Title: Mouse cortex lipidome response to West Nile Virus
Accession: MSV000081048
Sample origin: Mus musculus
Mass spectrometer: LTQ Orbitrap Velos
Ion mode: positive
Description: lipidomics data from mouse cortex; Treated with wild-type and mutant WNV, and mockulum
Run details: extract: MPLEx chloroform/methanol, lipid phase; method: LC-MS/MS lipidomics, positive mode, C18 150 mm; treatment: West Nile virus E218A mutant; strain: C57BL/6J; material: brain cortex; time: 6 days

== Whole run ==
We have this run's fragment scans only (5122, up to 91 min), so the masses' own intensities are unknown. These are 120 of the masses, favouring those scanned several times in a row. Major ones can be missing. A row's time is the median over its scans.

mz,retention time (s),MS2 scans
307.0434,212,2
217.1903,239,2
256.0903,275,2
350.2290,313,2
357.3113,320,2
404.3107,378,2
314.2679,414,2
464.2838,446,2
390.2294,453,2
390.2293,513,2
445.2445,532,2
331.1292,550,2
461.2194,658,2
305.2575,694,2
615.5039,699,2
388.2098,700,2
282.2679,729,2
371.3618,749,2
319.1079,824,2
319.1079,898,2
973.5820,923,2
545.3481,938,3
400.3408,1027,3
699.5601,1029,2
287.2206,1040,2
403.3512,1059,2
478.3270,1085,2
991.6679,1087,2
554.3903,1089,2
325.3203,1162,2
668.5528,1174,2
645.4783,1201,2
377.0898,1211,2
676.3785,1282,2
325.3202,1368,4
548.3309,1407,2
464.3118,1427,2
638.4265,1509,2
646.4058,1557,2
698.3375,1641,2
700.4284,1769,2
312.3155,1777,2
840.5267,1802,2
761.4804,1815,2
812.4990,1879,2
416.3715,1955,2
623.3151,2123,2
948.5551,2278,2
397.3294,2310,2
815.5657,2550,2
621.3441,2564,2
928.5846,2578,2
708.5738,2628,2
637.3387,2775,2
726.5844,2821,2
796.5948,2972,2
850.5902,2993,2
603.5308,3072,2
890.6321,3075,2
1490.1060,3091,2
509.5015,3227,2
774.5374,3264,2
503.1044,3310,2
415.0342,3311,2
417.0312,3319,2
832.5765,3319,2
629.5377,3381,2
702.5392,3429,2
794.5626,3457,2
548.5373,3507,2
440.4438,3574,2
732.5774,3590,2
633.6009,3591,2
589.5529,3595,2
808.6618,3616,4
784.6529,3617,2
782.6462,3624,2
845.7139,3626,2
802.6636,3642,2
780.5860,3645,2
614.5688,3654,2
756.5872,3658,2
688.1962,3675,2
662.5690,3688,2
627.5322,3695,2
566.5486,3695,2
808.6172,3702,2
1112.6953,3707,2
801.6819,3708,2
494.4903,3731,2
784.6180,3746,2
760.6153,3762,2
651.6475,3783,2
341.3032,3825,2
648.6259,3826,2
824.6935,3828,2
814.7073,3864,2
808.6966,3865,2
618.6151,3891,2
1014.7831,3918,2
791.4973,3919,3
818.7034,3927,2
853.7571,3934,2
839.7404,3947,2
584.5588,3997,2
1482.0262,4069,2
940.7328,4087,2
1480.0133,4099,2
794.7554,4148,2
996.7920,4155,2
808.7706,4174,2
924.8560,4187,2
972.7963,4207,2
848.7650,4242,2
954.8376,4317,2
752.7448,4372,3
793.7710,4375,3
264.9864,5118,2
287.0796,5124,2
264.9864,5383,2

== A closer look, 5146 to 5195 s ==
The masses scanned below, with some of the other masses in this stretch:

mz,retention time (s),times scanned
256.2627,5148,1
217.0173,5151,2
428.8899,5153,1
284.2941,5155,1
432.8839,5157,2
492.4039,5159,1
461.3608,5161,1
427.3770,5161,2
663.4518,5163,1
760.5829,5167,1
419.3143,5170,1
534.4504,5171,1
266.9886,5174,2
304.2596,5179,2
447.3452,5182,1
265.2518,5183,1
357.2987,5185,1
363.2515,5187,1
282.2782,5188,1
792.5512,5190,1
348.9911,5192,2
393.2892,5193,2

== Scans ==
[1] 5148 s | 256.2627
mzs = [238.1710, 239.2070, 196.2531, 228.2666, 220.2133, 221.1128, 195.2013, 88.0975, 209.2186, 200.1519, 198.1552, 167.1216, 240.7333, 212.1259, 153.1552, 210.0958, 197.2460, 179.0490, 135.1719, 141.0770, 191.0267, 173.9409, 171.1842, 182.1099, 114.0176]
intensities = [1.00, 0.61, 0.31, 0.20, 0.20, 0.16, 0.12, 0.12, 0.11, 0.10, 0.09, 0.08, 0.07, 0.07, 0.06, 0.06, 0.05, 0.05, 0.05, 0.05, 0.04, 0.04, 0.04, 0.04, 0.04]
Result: Best ion formula, uncertain: C16H34NO+. A better scan would help confirm this.

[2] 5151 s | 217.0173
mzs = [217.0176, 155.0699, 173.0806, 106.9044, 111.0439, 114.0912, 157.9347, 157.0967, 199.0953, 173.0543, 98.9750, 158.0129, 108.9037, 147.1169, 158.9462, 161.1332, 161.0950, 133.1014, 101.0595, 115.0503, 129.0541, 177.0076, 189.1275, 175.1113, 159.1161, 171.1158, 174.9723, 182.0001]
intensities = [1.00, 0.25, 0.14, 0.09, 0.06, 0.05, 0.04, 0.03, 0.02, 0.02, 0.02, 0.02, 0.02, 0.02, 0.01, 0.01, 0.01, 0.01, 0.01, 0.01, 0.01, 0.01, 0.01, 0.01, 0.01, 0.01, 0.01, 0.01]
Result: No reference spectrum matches. No confident formula. Low-mass fragments fit 111.0439 C6H7O2+.

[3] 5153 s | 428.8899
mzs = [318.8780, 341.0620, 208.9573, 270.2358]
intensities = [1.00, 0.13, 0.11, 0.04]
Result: Reads as inorganic or metal-containing ion.

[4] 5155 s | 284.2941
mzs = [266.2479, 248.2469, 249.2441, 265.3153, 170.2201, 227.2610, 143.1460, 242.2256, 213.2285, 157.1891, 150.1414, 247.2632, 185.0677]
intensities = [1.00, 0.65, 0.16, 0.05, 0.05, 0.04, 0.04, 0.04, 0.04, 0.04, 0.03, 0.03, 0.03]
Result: Best ion formula, uncertain: C18H38NO+.

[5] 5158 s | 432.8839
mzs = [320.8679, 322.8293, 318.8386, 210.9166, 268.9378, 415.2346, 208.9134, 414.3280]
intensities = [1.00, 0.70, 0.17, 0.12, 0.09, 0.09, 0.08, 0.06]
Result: Reads as inorganic or metal-containing ion. A better scan would help confirm this.

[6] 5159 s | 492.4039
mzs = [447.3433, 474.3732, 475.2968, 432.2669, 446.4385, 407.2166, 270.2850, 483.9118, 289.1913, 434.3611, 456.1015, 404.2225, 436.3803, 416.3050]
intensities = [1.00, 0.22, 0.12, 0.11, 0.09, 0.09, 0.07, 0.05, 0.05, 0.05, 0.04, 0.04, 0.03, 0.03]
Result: Best ion formula, uncertain: C30H54NO4+. A better scan would help confirm this.

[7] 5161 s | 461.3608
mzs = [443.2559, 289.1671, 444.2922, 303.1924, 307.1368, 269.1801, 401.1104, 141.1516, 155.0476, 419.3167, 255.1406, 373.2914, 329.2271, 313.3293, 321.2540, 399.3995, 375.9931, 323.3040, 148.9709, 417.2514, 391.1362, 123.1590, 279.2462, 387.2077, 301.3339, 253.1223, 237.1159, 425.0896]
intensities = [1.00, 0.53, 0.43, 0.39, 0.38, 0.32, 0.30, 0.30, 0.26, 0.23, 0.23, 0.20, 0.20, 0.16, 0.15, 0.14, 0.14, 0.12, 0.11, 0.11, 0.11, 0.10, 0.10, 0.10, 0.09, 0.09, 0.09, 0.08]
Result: Best ion formula, uncertain: C29H49O4+. A better scan would help confirm this. Some main peaks are unassigned, so the spectrum may be mixed.

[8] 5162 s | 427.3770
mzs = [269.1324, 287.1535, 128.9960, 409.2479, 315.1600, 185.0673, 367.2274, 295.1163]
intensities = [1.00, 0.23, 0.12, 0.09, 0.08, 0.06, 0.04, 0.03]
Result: The ion is C26H51O4+. A better scan would help confirm this. Some main peaks are unassigned, so the spectrum may be mixed.

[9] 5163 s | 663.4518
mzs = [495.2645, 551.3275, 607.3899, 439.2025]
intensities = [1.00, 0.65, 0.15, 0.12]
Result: Likely Tris(2,4-di-tert-butylphenyl)phosphate, CC(C)(C)c1ccc(OP(=O)(Oc2ccc(C(C)(C)C)cc2C(C)(C)C)Oc2ccc(C(C)(C)C)cc2C(C)(C)C)c(C(C)(C)C)c1 (C42H63O4P, [M+H]+).
Annotated peaks:
- m/z 439.2025 C26H32O4P+
- m/z 495.2645 C30H40O4P+
- m/z 551.3275 C34H48O4P+
- m/z 607.3899 C38H56O4P+ loss of C4H8
Chance of each structure for C42H63O4P [M+H]+:
- Tris(2,4-di-tert-butylphenyl)phosphate, CC(C)(C)c1ccc(OP(=O)(Oc2ccc(C(C)(C)C)cc2C(C)(C)C)Oc2ccc(C(C)(C)C)cc2C(C)(C)C)c(C(C)(C)C)c1 (0.80)
- tris(3,5-ditert-butylphenyl) phosphate, CC(C)(C)c1cc(OP(=O)(Oc2cc(C(C)(C)C)cc(C(C)(C)C)c2)Oc2cc(C(C)(C)C)cc(C(C)(C)C)c2)cc(C(C)(C)C)c1 (0.04)
- other (0.16)

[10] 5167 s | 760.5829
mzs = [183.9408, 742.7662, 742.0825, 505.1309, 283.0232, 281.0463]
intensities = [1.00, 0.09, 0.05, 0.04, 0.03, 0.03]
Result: The ion is C42H83NO8P+.

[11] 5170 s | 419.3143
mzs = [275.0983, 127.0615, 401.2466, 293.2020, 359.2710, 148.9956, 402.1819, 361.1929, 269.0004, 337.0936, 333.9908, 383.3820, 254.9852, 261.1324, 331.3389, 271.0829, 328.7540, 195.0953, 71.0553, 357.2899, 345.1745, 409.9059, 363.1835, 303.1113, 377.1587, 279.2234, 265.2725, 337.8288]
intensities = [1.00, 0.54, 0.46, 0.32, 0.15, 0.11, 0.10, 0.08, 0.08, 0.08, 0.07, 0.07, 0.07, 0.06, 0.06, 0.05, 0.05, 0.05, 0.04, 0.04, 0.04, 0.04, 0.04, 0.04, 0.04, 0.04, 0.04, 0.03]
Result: Best ion formula, uncertain: C26H43O4+. A better scan would help confirm this. Some main peaks are unassigned, so the spectrum may be mixed.

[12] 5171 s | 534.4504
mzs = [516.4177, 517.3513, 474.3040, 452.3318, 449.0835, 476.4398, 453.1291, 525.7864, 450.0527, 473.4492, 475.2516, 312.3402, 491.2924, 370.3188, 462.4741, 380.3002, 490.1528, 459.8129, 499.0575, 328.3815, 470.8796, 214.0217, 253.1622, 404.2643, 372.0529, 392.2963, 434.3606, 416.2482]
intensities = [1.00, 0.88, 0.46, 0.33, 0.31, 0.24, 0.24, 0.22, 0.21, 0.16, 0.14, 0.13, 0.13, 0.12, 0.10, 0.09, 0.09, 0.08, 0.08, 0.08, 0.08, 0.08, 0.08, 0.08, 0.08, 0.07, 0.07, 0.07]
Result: Best ion formula, uncertain: C33H60NO4+. A better scan would help confirm this.

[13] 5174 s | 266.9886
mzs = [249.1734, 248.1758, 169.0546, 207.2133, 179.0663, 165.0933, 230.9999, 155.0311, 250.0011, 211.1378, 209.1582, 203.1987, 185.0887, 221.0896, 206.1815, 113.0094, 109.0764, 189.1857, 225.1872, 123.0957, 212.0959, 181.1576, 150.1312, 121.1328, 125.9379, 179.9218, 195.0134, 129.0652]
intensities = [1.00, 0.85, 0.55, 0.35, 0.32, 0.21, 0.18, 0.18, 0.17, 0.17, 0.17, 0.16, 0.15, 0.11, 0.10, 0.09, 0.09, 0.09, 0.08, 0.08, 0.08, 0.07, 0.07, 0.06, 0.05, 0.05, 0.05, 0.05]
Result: Reads as inorganic or metal-containing ion. A better scan would help confirm this.

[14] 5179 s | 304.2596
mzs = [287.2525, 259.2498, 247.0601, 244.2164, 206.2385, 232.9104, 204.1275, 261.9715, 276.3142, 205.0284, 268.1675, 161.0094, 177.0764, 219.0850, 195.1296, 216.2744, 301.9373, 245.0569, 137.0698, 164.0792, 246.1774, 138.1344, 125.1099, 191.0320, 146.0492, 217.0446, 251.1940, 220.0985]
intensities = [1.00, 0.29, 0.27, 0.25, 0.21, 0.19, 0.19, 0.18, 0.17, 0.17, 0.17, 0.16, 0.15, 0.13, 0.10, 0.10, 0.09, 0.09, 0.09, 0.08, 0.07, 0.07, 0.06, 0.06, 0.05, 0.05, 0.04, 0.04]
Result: The ion is C18H35NNaO+. Another ion of the same compound would help confirm this.

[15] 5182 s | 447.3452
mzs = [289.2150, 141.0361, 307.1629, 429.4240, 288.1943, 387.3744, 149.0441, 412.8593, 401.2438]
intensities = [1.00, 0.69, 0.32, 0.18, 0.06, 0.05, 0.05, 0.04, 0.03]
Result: Best ion formula, uncertain: C28H47O4+.

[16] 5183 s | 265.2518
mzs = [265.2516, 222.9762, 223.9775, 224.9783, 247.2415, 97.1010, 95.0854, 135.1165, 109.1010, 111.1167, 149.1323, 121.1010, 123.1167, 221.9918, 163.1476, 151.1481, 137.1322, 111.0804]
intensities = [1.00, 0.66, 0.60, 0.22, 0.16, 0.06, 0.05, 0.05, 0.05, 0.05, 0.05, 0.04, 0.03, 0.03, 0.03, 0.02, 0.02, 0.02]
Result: The ion is C18H33O+.

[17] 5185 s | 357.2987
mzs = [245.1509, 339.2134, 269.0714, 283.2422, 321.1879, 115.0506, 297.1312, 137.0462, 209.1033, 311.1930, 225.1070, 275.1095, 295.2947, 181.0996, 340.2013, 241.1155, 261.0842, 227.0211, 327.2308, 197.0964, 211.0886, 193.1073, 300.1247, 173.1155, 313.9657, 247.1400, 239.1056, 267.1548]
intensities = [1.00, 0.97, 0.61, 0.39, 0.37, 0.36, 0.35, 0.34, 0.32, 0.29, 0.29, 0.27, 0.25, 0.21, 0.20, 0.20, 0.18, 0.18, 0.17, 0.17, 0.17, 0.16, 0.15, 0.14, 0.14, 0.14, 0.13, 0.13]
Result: Best ion formula, uncertain: C21H41O4+. Some main peaks are unassigned, so the spectrum may be mixed.

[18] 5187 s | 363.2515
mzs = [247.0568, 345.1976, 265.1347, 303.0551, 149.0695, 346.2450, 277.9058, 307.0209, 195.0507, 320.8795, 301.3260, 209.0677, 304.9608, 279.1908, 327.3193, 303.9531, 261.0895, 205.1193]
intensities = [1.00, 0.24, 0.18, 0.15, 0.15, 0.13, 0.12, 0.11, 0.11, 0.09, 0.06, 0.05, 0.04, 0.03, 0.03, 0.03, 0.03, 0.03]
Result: Best ion formula, uncertain: C22H35O4+. A better scan would help confirm this. Some main peaks are unassigned, so the spectrum may be mixed.

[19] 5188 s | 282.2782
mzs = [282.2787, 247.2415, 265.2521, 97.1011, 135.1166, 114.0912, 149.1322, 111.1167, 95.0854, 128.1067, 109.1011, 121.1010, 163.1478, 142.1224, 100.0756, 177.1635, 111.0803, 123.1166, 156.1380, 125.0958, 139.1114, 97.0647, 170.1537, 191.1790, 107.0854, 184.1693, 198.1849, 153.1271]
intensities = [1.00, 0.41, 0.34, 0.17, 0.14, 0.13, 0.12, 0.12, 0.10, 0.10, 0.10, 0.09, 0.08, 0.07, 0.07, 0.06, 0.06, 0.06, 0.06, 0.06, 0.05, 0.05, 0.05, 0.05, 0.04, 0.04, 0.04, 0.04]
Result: Tentatively the lipid FA 18:1 amide (C18H35NO, [M+H]+).
Annotated peaks:
- m/z 95.0854 C7H11+
- m/z 97.0647 C6H9O+
- m/z 97.1011 C7H13+
- m/z 100.0756 C5H10NO+
- m/z 107.0854 C8H11+
- m/z 109.1011 C8H13+
- m/z 111.0803 C7H11O+
- m/z 111.1167 C8H15+
- m/z 114.0912 C6H12NO+
- m/z 121.1010 C9H13+
- m/z 123.1166 C9H15+
- m/z 125.0958 C8H13O+
- m/z 128.1067 C7H14NO+
- m/z 135.1166 C10H15+
- m/z 139.1114 C9H15O+
- m/z 142.1224 C8H16NO+
- m/z 149.1322 C11H17+
- m/z 153.1271 C10H17O+
- m/z 156.1380 C9H18NO+
- m/z 170.1537 C10H20NO+
- m/z 184.1693 C11H22NO+ loss of C7H14
- m/z 198.1849 C12H24NO+ loss of C6H12
- m/z 247.2415 C18H31+ loss of H2O + NH3
- m/z 265.2521 C18H33O+ loss of NH3
- m/z 282.2787 C18H36NO+ (precursor)

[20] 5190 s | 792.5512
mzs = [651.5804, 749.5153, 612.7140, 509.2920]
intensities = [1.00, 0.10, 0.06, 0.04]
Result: The ion is C45H79NO8P+. A better scan would help confirm this.

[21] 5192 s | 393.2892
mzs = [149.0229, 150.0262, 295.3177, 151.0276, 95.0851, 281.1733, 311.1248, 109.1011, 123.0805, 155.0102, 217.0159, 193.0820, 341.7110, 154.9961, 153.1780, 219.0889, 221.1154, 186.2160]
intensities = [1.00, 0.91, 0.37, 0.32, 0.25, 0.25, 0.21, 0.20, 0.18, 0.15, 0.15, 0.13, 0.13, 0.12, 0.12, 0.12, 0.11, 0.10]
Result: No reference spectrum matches. No confident formula. Low-mass fragments fit 123.0805 C8H11O+, 109.1011 C8H13+, 95.0851 C7H11+.

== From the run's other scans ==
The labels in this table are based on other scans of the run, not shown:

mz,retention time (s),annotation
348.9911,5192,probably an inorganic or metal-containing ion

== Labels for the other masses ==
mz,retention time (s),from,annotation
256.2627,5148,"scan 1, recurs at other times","tentatively C16H34NO+ (perhaps background, or a peak's tail)"
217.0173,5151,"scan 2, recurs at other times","unlabelled (perhaps background, or a peak's tail)"
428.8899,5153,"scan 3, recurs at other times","probably an inorganic or metal-containing ion (perhaps background, or a peak's tail)"
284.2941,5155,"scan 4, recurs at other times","tentatively C18H38NO+ (perhaps background, or a peak's tail)"
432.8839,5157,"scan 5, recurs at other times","probably an inorganic or metal-containing ion (perhaps background, or a peak's tail)"
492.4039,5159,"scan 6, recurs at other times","tentatively C30H54NO4+ (perhaps background, or a peak's tail)"
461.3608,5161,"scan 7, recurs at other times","tentatively C29H49O4+ (the spectrum may be mixed) (perhaps background, or a peak's tail)"
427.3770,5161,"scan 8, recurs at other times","probably C26H51O4+ (the spectrum may be mixed) (perhaps background, or a peak's tail)"
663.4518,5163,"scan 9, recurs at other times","likely Tris(2,4-di-tert-butylphenyl)phosphate, C42H63O4P [M+H]+, usually a lab contaminant (perhaps background, or a peak's tail)"
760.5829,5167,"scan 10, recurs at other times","C42H83NO8P+ (perhaps background, or a peak's tail)"
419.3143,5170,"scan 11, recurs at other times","tentatively C26H43O4+ (the spectrum may be mixed) (perhaps background, or a peak's tail)"
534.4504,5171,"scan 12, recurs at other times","tentatively C33H60NO4+ (perhaps background, or a peak's tail)"
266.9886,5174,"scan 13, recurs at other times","probably an inorganic or metal-containing ion (perhaps background, or a peak's tail)"
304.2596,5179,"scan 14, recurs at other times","probably C18H35NNaO+ (perhaps background, or a peak's tail)"
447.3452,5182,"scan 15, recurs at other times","tentatively C28H47O4+ (perhaps background, or a peak's tail)"
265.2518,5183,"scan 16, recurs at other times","probably C18H33O+ (perhaps background, or a peak's tail)"
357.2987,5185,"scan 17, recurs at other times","tentatively C21H41O4+ (the spectrum may be mixed) (perhaps background, or a peak's tail)"
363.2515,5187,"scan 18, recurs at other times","tentatively C22H35O4+ (the spectrum may be mixed) (perhaps background, or a peak's tail)"
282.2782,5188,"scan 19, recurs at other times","tentatively FA 18:1 amide, C18H35NO [M+H]+, usually a lab contaminant (perhaps background, or a peak's tail)"
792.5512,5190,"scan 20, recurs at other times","probably C45H79NO8P+ (perhaps background, or a peak's tail)"
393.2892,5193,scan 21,unlabelled